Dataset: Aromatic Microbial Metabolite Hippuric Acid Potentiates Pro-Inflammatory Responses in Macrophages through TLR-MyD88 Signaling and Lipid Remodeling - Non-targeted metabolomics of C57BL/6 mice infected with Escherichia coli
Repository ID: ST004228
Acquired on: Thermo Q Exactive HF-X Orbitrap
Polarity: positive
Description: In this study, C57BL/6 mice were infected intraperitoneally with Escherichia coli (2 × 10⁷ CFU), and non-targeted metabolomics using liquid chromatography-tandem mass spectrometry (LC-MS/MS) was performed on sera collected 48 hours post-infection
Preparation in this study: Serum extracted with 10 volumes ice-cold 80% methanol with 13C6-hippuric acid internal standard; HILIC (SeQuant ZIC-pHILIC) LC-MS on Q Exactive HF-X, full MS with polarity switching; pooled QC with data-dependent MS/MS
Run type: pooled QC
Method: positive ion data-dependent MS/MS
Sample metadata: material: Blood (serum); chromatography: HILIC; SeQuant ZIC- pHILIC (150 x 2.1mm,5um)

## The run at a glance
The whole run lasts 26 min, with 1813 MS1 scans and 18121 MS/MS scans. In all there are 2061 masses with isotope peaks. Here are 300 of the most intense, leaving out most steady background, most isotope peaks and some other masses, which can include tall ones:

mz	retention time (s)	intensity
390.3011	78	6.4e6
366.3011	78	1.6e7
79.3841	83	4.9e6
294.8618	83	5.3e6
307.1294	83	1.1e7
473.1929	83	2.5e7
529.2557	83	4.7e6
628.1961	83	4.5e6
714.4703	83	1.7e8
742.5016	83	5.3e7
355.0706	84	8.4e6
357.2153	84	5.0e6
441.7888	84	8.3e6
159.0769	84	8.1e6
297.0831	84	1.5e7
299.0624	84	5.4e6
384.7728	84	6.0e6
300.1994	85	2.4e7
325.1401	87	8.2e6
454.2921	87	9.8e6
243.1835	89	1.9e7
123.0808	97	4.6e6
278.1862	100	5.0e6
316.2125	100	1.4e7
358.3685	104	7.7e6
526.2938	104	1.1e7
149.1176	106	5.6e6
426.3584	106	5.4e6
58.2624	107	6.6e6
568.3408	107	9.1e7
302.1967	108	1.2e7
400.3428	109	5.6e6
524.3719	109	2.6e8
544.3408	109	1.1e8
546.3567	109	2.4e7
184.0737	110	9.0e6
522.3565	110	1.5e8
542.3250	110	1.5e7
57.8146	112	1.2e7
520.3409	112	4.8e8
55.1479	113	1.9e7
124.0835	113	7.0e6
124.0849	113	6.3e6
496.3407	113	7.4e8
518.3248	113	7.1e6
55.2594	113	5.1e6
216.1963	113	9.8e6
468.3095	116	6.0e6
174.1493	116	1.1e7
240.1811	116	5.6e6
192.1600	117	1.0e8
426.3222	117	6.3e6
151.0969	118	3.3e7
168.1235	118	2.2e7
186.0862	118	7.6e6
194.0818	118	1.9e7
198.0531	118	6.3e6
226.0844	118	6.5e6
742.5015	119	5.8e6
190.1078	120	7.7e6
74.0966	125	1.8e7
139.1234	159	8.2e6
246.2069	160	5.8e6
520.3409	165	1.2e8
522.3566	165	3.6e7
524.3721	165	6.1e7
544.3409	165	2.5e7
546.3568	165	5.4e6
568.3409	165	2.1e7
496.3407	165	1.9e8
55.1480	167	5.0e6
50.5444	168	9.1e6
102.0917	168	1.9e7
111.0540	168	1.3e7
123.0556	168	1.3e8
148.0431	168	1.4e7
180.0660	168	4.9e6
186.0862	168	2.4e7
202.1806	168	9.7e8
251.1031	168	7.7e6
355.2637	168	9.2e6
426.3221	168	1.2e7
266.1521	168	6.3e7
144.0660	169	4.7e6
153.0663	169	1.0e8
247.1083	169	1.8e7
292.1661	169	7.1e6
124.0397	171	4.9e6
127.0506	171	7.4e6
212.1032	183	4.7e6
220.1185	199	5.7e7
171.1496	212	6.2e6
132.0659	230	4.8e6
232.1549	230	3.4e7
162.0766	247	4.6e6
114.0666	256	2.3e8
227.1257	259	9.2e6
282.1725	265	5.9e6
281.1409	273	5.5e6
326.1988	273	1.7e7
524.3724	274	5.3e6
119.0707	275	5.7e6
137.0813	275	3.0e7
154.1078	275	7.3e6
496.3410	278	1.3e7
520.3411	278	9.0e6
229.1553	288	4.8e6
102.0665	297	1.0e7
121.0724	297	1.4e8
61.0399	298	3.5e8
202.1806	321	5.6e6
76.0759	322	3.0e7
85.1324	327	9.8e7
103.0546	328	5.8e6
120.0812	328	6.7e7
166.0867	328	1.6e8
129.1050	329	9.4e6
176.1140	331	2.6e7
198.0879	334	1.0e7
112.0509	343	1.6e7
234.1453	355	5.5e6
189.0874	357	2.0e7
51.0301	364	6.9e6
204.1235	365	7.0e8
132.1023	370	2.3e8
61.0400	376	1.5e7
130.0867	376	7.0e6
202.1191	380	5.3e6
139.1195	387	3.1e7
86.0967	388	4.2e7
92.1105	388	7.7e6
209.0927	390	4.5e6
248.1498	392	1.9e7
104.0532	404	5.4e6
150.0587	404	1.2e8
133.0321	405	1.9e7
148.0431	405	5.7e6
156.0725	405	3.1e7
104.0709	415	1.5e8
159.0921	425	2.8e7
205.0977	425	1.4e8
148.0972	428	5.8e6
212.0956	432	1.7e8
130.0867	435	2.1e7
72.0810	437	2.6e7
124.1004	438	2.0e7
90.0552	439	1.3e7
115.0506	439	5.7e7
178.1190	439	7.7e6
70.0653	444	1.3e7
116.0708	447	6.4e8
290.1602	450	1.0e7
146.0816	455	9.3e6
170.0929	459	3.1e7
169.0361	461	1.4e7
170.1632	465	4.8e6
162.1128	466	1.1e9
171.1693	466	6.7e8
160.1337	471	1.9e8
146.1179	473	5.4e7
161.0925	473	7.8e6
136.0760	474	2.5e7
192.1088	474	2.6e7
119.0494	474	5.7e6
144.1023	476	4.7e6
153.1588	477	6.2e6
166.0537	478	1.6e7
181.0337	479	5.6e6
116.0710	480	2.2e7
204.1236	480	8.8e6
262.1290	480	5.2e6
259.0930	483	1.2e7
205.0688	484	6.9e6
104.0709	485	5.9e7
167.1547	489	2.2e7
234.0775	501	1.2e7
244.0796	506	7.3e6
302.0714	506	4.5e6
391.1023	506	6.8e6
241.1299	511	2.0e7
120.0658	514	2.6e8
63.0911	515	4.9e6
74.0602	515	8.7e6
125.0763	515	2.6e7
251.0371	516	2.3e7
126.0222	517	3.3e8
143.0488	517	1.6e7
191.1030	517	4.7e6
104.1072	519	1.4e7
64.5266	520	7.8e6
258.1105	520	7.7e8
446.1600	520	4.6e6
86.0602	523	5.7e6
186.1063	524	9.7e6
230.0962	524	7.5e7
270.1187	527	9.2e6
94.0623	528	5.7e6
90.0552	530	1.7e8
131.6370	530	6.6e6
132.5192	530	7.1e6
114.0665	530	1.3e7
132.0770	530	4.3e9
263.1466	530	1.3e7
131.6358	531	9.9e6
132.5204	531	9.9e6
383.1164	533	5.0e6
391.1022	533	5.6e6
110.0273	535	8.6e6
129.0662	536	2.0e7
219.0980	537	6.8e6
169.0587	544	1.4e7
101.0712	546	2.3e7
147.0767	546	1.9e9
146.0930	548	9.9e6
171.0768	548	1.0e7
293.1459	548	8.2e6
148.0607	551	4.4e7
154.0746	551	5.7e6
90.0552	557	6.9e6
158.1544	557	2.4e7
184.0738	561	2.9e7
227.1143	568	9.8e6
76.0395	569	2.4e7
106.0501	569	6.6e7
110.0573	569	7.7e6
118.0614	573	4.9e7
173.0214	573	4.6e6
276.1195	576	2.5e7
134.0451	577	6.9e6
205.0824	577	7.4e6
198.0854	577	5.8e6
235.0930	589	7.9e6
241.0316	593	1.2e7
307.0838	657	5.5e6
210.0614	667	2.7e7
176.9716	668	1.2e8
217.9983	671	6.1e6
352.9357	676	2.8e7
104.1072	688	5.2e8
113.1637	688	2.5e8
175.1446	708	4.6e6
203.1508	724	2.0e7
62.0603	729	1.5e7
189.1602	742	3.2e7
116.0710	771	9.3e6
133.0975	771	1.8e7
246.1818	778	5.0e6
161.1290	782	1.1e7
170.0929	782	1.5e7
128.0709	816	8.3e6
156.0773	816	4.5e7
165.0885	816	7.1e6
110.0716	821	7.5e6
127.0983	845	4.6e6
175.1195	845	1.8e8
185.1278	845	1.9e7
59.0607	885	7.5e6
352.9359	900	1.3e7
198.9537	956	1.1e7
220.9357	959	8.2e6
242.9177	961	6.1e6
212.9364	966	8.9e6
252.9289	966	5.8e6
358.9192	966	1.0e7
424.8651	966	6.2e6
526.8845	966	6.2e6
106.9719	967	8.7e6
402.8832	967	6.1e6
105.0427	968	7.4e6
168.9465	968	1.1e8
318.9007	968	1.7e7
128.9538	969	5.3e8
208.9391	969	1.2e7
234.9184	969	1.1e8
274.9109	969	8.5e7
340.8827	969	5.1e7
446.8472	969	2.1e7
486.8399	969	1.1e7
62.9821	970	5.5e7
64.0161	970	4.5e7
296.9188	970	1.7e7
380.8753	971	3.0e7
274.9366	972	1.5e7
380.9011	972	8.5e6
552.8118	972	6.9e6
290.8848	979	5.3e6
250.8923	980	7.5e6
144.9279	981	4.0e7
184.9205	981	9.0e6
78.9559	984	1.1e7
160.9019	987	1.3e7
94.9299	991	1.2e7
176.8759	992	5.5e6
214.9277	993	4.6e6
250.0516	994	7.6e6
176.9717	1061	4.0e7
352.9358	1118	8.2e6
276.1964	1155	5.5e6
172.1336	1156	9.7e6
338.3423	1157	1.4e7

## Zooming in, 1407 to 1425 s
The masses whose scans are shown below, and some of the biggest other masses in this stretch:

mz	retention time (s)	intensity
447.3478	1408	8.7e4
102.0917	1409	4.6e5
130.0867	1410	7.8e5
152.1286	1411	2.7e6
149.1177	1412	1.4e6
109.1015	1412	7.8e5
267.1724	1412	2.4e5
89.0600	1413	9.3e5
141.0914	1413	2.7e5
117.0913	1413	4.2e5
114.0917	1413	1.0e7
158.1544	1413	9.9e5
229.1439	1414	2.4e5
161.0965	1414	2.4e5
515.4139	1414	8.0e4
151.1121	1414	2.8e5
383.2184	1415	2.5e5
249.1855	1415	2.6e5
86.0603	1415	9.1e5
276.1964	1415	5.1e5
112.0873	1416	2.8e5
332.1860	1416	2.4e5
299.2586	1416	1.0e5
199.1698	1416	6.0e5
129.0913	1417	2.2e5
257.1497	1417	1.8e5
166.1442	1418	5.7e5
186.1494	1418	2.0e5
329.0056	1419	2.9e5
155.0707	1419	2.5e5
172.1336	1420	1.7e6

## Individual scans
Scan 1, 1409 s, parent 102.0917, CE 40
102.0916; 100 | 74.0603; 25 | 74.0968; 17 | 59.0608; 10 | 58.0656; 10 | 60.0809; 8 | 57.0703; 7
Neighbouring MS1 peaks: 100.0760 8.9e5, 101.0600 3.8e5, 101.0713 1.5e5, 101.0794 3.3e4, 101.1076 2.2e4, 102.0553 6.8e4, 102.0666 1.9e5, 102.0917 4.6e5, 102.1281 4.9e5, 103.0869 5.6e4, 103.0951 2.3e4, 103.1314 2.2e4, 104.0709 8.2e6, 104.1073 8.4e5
The ion is C5H12NO+. Class: Carboxylic acids and derivatives.
Fragment ions:
- 102.0916 precursor
- 74.0968 C4H12N+ (CO lost)
- 74.0603 C3H8NO+ (C2H4 lost)
- 60.0809 C3H10N+ (C2H2O lost)
- 58.0656 C3H8N+ (C2H4O lost)
- 57.0703 C4H9+ (CH3NO lost)

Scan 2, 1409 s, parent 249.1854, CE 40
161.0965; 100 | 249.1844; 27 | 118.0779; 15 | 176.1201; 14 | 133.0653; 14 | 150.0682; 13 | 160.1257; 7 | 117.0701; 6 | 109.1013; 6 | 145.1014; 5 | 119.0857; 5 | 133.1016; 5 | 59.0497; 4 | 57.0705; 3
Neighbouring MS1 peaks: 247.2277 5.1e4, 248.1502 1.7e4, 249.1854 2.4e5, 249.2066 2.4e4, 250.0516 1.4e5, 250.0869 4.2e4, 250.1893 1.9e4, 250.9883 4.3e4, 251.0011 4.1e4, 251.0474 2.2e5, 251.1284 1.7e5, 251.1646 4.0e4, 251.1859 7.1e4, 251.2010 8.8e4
The ion is C16H25O2+.
Fragment ions:
- 249.1844 precursor
- 176.1201 C12H16O+•
- 161.0965 C11H13O+ (C5H12O lost)
- 150.0682 C9H10O2+•
- 145.1014 C11H13+ (C5H12O2 lost)
- 133.1016 C10H13+ (C6H12O2 lost)
- 133.0653 C9H9O+ (C7H16O lost)
- 119.0857 C9H11+ (C7H14O2 lost)
- 118.0779 C9H10+•
- 117.0701 C9H9+ (C7H16O2 lost)
- 109.1013 C8H13+ (C8H12O2 lost)
- 59.0497 C3H7O+ (C13H18O lost)

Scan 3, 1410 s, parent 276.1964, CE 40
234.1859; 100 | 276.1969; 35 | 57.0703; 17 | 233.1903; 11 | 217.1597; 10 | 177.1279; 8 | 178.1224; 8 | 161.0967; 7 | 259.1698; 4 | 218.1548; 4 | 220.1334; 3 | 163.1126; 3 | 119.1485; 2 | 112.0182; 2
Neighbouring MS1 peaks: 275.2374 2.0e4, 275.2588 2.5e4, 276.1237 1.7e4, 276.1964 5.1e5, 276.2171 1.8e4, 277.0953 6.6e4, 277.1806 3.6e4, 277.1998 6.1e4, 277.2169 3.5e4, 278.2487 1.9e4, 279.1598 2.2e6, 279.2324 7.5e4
The ion is C17H26NO2+.
Fragment ions:
- 276.1969 precursor
- 259.1698 C17H23O2+ (NH3 lost)
- 234.1859 C15H24NO+ (C2H2O lost)
- 233.1903 C16H25O+ (HNCO lost)
- 217.1597 C15H21O+ (C2H5NO lost)
- 178.1224 C11H16NO+ (C6H10O lost)
- 177.1279 C12H17O+ (C5H9NO lost)
- 161.0967 C11H13O+ (C6H13NO lost)
- 57.0703 C4H9+

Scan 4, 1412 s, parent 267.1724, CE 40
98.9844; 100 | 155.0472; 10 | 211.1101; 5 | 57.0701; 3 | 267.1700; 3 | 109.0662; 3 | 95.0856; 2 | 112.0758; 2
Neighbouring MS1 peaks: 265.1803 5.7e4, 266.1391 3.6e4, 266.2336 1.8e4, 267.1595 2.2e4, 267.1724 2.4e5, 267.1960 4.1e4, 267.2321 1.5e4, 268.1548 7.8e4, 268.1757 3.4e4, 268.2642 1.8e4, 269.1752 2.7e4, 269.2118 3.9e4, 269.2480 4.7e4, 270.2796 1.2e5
Tributyl phosphate, CCCCOP(=O)(OCCCC)OCCCC; C12H27O4P, [M+H]+. No standard was run. Class: Organic phosphoric acids and derivatives.
Fragment ions:
- 267.1700 precursor
- 211.1101 C8H20O4P+ (*OP(=O)(OCCCC)OCCCC)
- 155.0472 C4H12O4P+ (C8H16 lost)
- 98.9844 H4O4P+ (C12H24 lost)
Ranked candidates for C12H27O4P [M+H]+:
- Tributyl phosphate, CCCCOP(=O)(OCCCC)OCCCC 91%
- not listed 9%

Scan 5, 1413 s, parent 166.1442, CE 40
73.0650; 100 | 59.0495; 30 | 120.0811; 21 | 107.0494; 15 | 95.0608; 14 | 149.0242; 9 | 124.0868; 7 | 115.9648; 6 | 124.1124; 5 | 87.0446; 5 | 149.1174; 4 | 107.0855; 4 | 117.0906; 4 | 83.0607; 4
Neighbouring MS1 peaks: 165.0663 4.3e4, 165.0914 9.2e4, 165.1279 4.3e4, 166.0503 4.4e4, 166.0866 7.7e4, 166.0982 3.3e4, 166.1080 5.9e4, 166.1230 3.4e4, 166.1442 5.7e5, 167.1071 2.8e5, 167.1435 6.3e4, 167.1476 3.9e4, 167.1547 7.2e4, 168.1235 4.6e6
Likely formula C7H16O3 ([M+NH4]+, ion C7H20NO3+). Class: Organooxygen compounds.
Fragment ions:
- 149.1174 C7H17O3+ (NH3 lost)
- 117.0906 C6H13O2+
- 87.0446 C4H7O2+
- 73.0650 C4H9O+
- 59.0495 C3H7O+
Ranked candidates for C7H16O3 [M+NH4]+:
- 1-(1-methoxypropan-2-yloxy)propan-2-ol, COCC(C)OCC(C)O 14%
- 1-(2-methoxypropoxy)propan-2-ol, COC(C)COCC(C)O 4%
- 2-(1-methoxypropan-2-yloxy)propan-1-ol, COCC(C)OC(C)CO 4%
- 1-ethoxy-2-(2-methoxyethoxy)ethane, CCOCCOCCOC 3%
- not listed 75%

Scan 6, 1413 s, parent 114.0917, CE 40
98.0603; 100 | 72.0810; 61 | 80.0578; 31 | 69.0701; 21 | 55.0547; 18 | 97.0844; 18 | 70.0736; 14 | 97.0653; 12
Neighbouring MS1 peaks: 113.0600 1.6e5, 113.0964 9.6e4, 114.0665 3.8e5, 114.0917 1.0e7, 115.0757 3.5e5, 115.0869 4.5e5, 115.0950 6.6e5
The ion is C6H12NO+.
Fragment ions:
- 98.0603 C5H8NO+ (CH4 lost)
- 97.0653 C6H9O+ (NH3 lost)
- 72.0810 C4H10N+ (C2H2O lost)
- 69.0701 C5H9+ (CH3NO lost)
- 55.0547 C4H7+ (C2H5NO lost)

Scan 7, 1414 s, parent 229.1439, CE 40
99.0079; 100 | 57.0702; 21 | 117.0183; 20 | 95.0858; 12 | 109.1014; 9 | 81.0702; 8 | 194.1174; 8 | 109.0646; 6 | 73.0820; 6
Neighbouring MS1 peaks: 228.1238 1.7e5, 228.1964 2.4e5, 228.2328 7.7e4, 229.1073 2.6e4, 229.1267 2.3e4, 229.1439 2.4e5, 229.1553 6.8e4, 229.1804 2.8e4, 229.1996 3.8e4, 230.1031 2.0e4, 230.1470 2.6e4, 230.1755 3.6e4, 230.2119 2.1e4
Likely formula C12H20O4 ([M+H]+, ion C12H21O4+). Class: Fatty Acyls.
Fragment ions:
- 117.0183 C4H5O4+ (C8H16 lost)
- 109.1014 C8H13+ (C4H8O4 lost)
- 109.0646 C7H9O+ (C5H12O3 lost)
- 99.0079 C4H3O3+ (C8H18O lost)
- 95.0858 C7H11+ (C5H10O4 lost)
- 81.0702 C6H9+ (C6H12O4 lost)
- 57.0702 C4H9+ (C8H12O4 lost)

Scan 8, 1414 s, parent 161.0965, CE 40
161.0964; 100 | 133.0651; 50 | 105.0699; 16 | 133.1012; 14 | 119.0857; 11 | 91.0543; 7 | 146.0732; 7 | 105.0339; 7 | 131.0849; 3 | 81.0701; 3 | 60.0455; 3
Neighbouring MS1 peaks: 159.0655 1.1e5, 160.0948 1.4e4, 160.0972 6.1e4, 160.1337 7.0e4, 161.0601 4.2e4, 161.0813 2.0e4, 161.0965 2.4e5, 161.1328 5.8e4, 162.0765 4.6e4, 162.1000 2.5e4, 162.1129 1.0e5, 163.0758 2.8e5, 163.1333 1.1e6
The ion is C11H13O+. May be an in-source fragment.
Fragment ions:
- 161.0964 precursor
- 146.0732 C10H10O+•
- 133.1012 C10H13+ (CO lost)
- 133.0651 C9H9O+ (C2H4 lost)
- 131.0849 C10H11+ (CH2O lost)
- 119.0857 C9H11+ (C2H2O lost)
- 105.0699 C8H9+ (C3H4O lost)
- 105.0339 C7H5O+ (C4H8 lost)
- 91.0543 C7H7+ (C4H6O lost)
- 81.0701 C6H9+ (C5H4O lost)

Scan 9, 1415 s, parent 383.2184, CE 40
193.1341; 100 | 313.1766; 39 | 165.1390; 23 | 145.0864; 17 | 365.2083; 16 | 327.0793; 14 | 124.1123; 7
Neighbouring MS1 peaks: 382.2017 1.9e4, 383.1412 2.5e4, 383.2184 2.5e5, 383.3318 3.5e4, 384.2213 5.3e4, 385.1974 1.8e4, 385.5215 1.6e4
Formula only (level 4): C19H30N2O6, [M+H]+.
Fragment ions:
- 365.2083 C19H29N2O5+ (H2O lost)
- 313.1766 C15H25N2O5+ (C4H6O lost)
- 193.1341 C11H17N2O+ (C8H14O5 lost)
- 165.1390 C10H17N2+
- 145.0864 C7H13O3+
- 124.1123 C8H14N+

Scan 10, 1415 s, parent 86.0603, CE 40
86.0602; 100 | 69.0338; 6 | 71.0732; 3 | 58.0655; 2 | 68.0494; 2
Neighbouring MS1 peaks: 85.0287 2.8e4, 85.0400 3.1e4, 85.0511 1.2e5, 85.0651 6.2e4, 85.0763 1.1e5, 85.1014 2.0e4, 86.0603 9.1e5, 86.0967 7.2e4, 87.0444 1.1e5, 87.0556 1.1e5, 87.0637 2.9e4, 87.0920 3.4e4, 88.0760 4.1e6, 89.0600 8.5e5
The ion is C4H8NO+. May be an in-source fragment.
Fragment ions:
- 86.0602 precursor
- 69.0338 C4H5O+ (NH3 lost)
- 68.0494 C4H6N+ (H2O lost)
- 58.0655 C3H8N+ (CO lost)

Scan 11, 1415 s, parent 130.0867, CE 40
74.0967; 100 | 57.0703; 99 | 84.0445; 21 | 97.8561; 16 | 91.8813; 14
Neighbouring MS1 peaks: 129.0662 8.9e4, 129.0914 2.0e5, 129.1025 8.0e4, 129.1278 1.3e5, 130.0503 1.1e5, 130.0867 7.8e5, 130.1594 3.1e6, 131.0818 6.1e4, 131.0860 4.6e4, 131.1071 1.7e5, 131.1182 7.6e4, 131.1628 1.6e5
Likely formula C6H11NO2 ([M+H]+, ion C6H12NO2+).
Fragment ions:
- 84.0445 C4H6NO+ (C2H6O lost)
- 74.0967 C4H12N+ (C2O2 lost)
- 57.0703 C4H9+ (C2H3NO2 lost)
Ranked candidates for C6H11NO2 [M+H]+:
- Pipecolic acid, O=C(O)C1CCCCN1 37%
- N-(2-methylpropyl)-2-oxoacetamide, CC(C)CNC(=O)C=O 4%
- not listed 59%

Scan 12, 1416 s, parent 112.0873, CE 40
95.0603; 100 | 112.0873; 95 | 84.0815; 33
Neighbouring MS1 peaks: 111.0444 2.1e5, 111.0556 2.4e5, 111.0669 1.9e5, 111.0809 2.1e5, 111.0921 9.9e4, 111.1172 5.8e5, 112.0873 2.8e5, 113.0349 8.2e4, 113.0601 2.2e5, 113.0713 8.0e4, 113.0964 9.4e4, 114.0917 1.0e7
Likely formula C5H9N3 ([M+H]+, ion C5H10N3+).
Fragment ions:
- 112.0873 precursor
- 95.0603 C5H7N2+ (NH3 lost)
Ranked candidates for C5H9N3 [M+H]+:
- Histamine, NCCc1c[nH]cn1 15%
- not listed 85%

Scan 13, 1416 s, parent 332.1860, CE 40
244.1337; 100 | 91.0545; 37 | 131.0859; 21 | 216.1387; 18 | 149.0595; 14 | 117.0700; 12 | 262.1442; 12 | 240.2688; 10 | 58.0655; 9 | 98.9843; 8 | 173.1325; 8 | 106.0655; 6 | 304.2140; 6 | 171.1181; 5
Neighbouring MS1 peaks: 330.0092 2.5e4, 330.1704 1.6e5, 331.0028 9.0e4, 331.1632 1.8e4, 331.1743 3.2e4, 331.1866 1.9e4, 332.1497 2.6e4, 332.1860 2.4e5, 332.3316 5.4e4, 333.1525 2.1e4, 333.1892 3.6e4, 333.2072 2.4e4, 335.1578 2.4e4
The ion is C19H26NO4+.
Fragment ions:
- 262.1442 C15H20NO3+ (C4H6O lost)
- 244.1337 C15H18NO2+ (C4H8O2 lost)
- 216.1387 C14H18NO+ (C5H8O3 lost)
- 173.1325 C13H17+ (C6H9NO4 lost)
- 171.1181 C13H15+ (C6H11NO4 lost)
- 149.0595 C9H9O2+ (C10H17NO2 lost)
- 131.0859 C10H11+
- 117.0700 C9H9+
- 106.0655 C7H8N+
- 91.0545 C7H7+
- 58.0655 C3H8N+

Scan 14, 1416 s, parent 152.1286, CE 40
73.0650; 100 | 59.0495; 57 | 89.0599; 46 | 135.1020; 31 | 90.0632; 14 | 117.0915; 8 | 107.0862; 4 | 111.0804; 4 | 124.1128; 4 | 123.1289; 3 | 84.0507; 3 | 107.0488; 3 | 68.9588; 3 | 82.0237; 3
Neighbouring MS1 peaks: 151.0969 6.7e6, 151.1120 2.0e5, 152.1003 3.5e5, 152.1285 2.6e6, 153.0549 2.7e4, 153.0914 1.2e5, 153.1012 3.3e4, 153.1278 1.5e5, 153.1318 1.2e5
Likely formula C6H14O3 ([M+NH4]+, ion C6H18NO3+). Class: Organooxygen compounds.
Fragment ions:
- 135.1020 C6H15O3+ (NH3 lost)
- 117.0915 C6H13O2+ (H2O + NH3 lost)
- 89.0599 C4H9O2+
- 73.0650 C4H9O+
- 59.0495 C3H7O+
Ranked candidates for C6H14O3 [M+NH4]+:
- 2-(2-Ethoxyethoxy)ethanol, CCOCCOCCO 59%
- not listed 41%

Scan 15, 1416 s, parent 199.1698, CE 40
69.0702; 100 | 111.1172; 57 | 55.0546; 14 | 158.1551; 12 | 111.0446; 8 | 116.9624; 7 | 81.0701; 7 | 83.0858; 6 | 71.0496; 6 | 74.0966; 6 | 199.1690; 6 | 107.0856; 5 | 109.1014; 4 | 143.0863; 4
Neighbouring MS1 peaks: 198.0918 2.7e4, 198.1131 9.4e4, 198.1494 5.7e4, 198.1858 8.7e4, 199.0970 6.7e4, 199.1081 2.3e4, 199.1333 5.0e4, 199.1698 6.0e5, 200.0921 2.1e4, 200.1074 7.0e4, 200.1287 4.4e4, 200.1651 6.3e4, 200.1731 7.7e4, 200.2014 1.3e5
Likely formula C12H22O2 ([M+H]+, ion C12H23O2+).
Fragment ions:
- 199.1690 precursor
- 111.1172 C8H15+ (C4H8O2 lost)
- 109.1014 C8H13+ (C4H10O2 lost)
- 107.0856 C8H11+
- 83.0858 C6H11+ (C6H12O2 lost)
- 81.0701 C6H9+ (C6H14O2 lost)
- 71.0496 C4H7O+ (C8H16O lost)
- 69.0702 C5H9+ (C7H14O2 lost)
- 55.0546 C4H7+ (C8H16O2 lost)

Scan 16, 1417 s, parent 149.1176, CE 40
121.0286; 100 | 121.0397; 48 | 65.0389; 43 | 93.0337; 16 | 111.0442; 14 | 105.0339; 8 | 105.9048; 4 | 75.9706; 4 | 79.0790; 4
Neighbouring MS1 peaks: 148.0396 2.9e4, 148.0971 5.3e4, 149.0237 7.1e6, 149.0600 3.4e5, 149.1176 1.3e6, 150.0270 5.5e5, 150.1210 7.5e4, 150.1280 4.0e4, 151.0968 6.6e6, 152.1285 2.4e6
Best ion formula, uncertain: C7H17O3+. The spectrum may be mixed.

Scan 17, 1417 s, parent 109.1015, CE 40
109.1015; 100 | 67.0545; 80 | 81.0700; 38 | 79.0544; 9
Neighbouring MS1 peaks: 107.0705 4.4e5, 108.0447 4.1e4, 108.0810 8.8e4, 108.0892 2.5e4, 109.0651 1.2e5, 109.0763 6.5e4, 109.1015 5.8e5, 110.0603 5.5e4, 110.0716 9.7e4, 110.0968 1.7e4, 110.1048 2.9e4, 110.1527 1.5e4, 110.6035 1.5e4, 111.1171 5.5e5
The ion is C8H13+.
Fragment ions:
- 109.1015 precursor
- 81.0700 C6H9+ (C2H4 lost)
- 79.0544 C6H7+ (C2H6 lost)
- 67.0545 C5H7+ (C3H6 lost)

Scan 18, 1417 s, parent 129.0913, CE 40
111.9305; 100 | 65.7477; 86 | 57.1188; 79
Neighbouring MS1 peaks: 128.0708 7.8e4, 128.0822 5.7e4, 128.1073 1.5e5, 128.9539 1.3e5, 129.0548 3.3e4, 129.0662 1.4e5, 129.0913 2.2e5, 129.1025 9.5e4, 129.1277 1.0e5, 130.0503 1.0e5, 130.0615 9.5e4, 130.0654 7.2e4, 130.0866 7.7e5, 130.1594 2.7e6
Best ion formula, uncertain: C7H13O2+. This ion alone may not settle the call. The spectrum may be mixed.

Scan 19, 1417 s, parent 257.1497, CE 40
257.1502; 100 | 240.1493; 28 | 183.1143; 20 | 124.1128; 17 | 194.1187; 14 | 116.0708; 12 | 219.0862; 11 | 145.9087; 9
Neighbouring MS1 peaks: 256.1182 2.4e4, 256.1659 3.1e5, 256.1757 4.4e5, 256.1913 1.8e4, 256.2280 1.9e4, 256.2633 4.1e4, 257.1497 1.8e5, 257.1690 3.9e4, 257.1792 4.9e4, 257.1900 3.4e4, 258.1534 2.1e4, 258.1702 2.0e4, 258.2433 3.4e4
Best ion formula, uncertain: C12H21N2O4+. A better scan would help confirm this.

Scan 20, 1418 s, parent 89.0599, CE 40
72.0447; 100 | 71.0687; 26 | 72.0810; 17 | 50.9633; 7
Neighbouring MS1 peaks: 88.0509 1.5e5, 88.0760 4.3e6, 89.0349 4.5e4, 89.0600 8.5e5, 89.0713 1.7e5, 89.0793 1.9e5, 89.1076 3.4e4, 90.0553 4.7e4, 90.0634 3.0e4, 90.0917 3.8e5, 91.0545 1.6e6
Best ion formula, uncertain: C4H9O2+. May be an in-source fragment.

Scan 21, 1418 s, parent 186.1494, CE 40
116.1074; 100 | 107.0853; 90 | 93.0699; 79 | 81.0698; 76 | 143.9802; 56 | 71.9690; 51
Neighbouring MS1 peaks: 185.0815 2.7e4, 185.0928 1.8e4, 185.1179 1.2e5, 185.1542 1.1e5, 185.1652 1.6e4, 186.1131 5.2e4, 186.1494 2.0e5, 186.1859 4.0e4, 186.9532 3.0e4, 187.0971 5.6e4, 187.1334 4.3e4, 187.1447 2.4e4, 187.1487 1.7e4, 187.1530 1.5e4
The ion is C10H20NO2+.
Fragment ions:
- 116.1074 C6H14NO+ (C4H6O lost)
- 107.0853 C8H11+
- 93.0699 C7H9+
- 81.0698 C6H9+ (C4H11NO2 lost)

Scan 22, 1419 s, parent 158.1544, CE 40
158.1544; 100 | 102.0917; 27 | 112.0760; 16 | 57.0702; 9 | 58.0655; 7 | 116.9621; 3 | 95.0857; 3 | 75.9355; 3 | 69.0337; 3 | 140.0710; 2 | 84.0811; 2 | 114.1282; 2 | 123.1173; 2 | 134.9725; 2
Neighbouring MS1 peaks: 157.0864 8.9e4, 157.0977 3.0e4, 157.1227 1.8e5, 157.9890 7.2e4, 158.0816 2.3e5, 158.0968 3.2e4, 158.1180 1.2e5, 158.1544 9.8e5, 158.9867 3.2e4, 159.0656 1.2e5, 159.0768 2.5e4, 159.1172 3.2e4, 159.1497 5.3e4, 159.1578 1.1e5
The ion is C9H20NO+.
Fragment ions:
- 158.1544 precursor
- 123.1173 C9H15+ (H2O + NH3 lost)
- 114.1282 C7H16N+ (C2H4O lost)
- 102.0917 C5H12NO+ (C4H8 lost)
- 95.0857 C7H11+
- 84.0811 C5H10N+ (C4H10O lost)
- 69.0337 C4H5O+
- 58.0655 C3H8N+ (C6H12O lost)
- 57.0702 C4H9+ (C5H11NO lost)

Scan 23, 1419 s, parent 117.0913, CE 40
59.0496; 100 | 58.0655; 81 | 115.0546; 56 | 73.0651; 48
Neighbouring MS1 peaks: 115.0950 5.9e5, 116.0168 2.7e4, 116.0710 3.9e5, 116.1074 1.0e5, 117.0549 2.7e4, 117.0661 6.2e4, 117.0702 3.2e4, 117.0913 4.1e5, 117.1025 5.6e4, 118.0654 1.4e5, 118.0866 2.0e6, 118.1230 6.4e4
The ion is C6H13O2+. May be an in-source fragment.
Fragment ions:
- 73.0651 C4H9O+ (C2H4O lost)
- 59.0496 C3H7O+ (C3H6O lost)

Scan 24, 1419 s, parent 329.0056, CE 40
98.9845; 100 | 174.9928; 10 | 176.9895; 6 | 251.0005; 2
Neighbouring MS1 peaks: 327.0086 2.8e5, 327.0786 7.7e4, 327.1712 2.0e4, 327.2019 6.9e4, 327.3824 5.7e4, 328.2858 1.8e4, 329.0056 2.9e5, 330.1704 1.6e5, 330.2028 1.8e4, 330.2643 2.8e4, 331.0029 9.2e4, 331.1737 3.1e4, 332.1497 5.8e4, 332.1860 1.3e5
Best ion formula, uncertain: C9H19Cl3O4P+. Class: Organic phosphoric acids and derivatives. What was isolated is the M+2 isotope of that ion.

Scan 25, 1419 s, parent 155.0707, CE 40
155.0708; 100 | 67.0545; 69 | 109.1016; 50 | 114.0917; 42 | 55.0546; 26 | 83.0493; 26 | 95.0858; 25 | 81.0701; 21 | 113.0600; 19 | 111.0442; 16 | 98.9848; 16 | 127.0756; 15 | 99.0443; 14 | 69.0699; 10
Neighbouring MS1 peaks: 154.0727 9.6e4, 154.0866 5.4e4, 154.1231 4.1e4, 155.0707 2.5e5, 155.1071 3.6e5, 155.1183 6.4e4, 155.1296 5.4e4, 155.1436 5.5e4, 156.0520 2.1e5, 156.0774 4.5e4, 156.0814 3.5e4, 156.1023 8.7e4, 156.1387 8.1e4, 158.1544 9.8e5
The ion is C8H11O3+. May be an in-source fragment.
Fragment ions:
- 155.0708 precursor
- 127.0756 C7H11O2+ (CO lost)
- 113.0600 C6H9O2+ (C2H2O lost)
- 111.0442 C6H7O2+ (C2H4O lost)
- 99.0443 C5H7O2+ (C3H4O lost)
- 83.0493 C5H7O+ (C3H4O2 lost)
- 81.0701 C6H9+ (C2H2O3 lost)
- 69.0699 C5H9+ (C3H2O3 lost)
- 67.0545 C5H7+ (C3H4O3 lost)
- 55.0546 C4H7+ (C4H4O3 lost)

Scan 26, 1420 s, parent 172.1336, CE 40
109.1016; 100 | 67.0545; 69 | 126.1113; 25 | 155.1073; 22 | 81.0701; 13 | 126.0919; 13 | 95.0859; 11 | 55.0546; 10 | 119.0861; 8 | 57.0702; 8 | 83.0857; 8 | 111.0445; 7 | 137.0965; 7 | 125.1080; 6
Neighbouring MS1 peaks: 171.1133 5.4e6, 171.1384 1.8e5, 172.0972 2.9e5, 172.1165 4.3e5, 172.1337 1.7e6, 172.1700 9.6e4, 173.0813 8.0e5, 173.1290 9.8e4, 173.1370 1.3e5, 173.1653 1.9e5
The ion is C9H18NO2+.
Fragment ions:
- 155.1073 C9H15O2+ (NH3 lost)
- 137.0965 C9H13O+ (H2O + NH3 lost)
- 119.0861 C9H11+ (2 H2O + NH3 lost)
- 109.1016 C8H13+ (CH5NO2 lost)
- 95.0859 C7H11+ (C2H7NO2 lost)
- 83.0857 C6H11+ (C3H7NO2 lost)
- 81.0701 C6H9+ (C3H9NO2 lost)
- 67.0545 C5H7+ (C4H11NO2 lost)
- 57.0702 C4H9+ (C5H9NO2 lost)
- 55.0546 C4H7+ (C5H11NO2 lost)

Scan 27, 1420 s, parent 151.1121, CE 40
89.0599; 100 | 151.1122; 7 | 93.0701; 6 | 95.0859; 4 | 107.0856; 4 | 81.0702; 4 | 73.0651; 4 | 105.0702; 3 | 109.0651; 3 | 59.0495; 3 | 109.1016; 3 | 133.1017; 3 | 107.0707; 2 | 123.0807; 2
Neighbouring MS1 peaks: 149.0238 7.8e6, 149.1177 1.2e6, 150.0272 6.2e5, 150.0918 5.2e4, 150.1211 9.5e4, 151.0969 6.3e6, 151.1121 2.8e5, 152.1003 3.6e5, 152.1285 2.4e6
The ion is C10H15O+. Much of the strong signal is not assigned to this ion. The spectrum may be mixed.

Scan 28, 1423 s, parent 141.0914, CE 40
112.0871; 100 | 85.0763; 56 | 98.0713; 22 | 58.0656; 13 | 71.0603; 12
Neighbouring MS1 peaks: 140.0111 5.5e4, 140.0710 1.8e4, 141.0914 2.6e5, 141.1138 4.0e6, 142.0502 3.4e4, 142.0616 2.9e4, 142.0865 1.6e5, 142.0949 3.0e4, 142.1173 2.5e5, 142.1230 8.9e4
Likely formula C8H12O2 ([M+H]+, ion C8H13O2+). The spectrum may be mixed.

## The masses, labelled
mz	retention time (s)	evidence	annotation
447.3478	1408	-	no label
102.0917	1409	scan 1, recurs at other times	C5H12NO+ (perhaps background, or a peak's tail)
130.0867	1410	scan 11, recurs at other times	probably C6H11NO2 [M+H]+ (perhaps background, or a peak's tail)
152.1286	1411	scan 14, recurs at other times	probably C6H14O3 [M+NH4]+ (perhaps background, or a peak's tail)
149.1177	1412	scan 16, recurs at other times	tentatively C7H17O3+ (the spectrum may be mixed) (perhaps background, or a peak's tail)
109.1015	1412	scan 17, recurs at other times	C8H13+ (perhaps background, or a peak's tail)
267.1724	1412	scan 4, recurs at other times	Tributyl phosphate, C12H27O4P [M+H]+, usually a lab contaminant (perhaps background, or a peak's tail)
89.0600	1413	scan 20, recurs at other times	tentatively C4H9O2+ (perhaps background, or a peak's tail)
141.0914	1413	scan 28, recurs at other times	probably C8H12O2 [M+H]+ (the spectrum may be mixed) (perhaps background, or a peak's tail)
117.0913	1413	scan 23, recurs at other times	C6H13O2+ (perhaps background, or a peak's tail)
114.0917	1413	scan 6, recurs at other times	C6H12NO+ (perhaps background, or a peak's tail)
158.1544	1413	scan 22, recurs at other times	C9H20NO+ (perhaps background, or a peak's tail)
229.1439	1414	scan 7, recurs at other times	probably C12H20O4 [M+H]+ (perhaps background, or a peak's tail)
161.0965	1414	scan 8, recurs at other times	C11H13O+ (perhaps background, or a peak's tail)
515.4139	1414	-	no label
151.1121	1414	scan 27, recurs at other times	probably C10H15O+ (the spectrum may be mixed) (perhaps background, or a peak's tail)
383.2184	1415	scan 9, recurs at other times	probably C19H30N2O6 [M+H]+ (perhaps background, or a peak's tail)
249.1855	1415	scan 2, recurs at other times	C16H25O2+ (perhaps background, or a peak's tail)
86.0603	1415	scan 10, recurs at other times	C4H8NO+ (perhaps background, or a peak's tail)
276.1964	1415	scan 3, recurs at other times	C17H26NO2+ (perhaps background, or a peak's tail)
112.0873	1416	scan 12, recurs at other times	probably C5H9N3 [M+H]+ (perhaps background, or a peak's tail)
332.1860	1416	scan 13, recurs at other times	C19H26NO4+ (perhaps background, or a peak's tail)
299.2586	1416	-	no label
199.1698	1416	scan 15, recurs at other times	probably C12H22O2 [M+H]+ (perhaps background, or a peak's tail)
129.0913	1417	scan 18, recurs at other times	tentatively C7H13O2+ (the spectrum may be mixed) (perhaps background, or a peak's tail)
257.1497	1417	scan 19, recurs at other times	tentatively C12H21N2O4+ (perhaps background, or a peak's tail)
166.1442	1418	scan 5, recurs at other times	probably C7H16O3 [M+NH4]+ (perhaps background, or a peak's tail)
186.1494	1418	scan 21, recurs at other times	C10H20NO2+ (perhaps background, or a peak's tail)
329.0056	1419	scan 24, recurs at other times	perhaps an isotope peak of C9H19Cl3O4P+ (perhaps background, or a peak's tail)
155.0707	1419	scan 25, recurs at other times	C8H11O3+ (perhaps background, or a peak's tail)
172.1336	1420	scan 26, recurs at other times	C9H18NO2+ (perhaps background, or a peak's tail)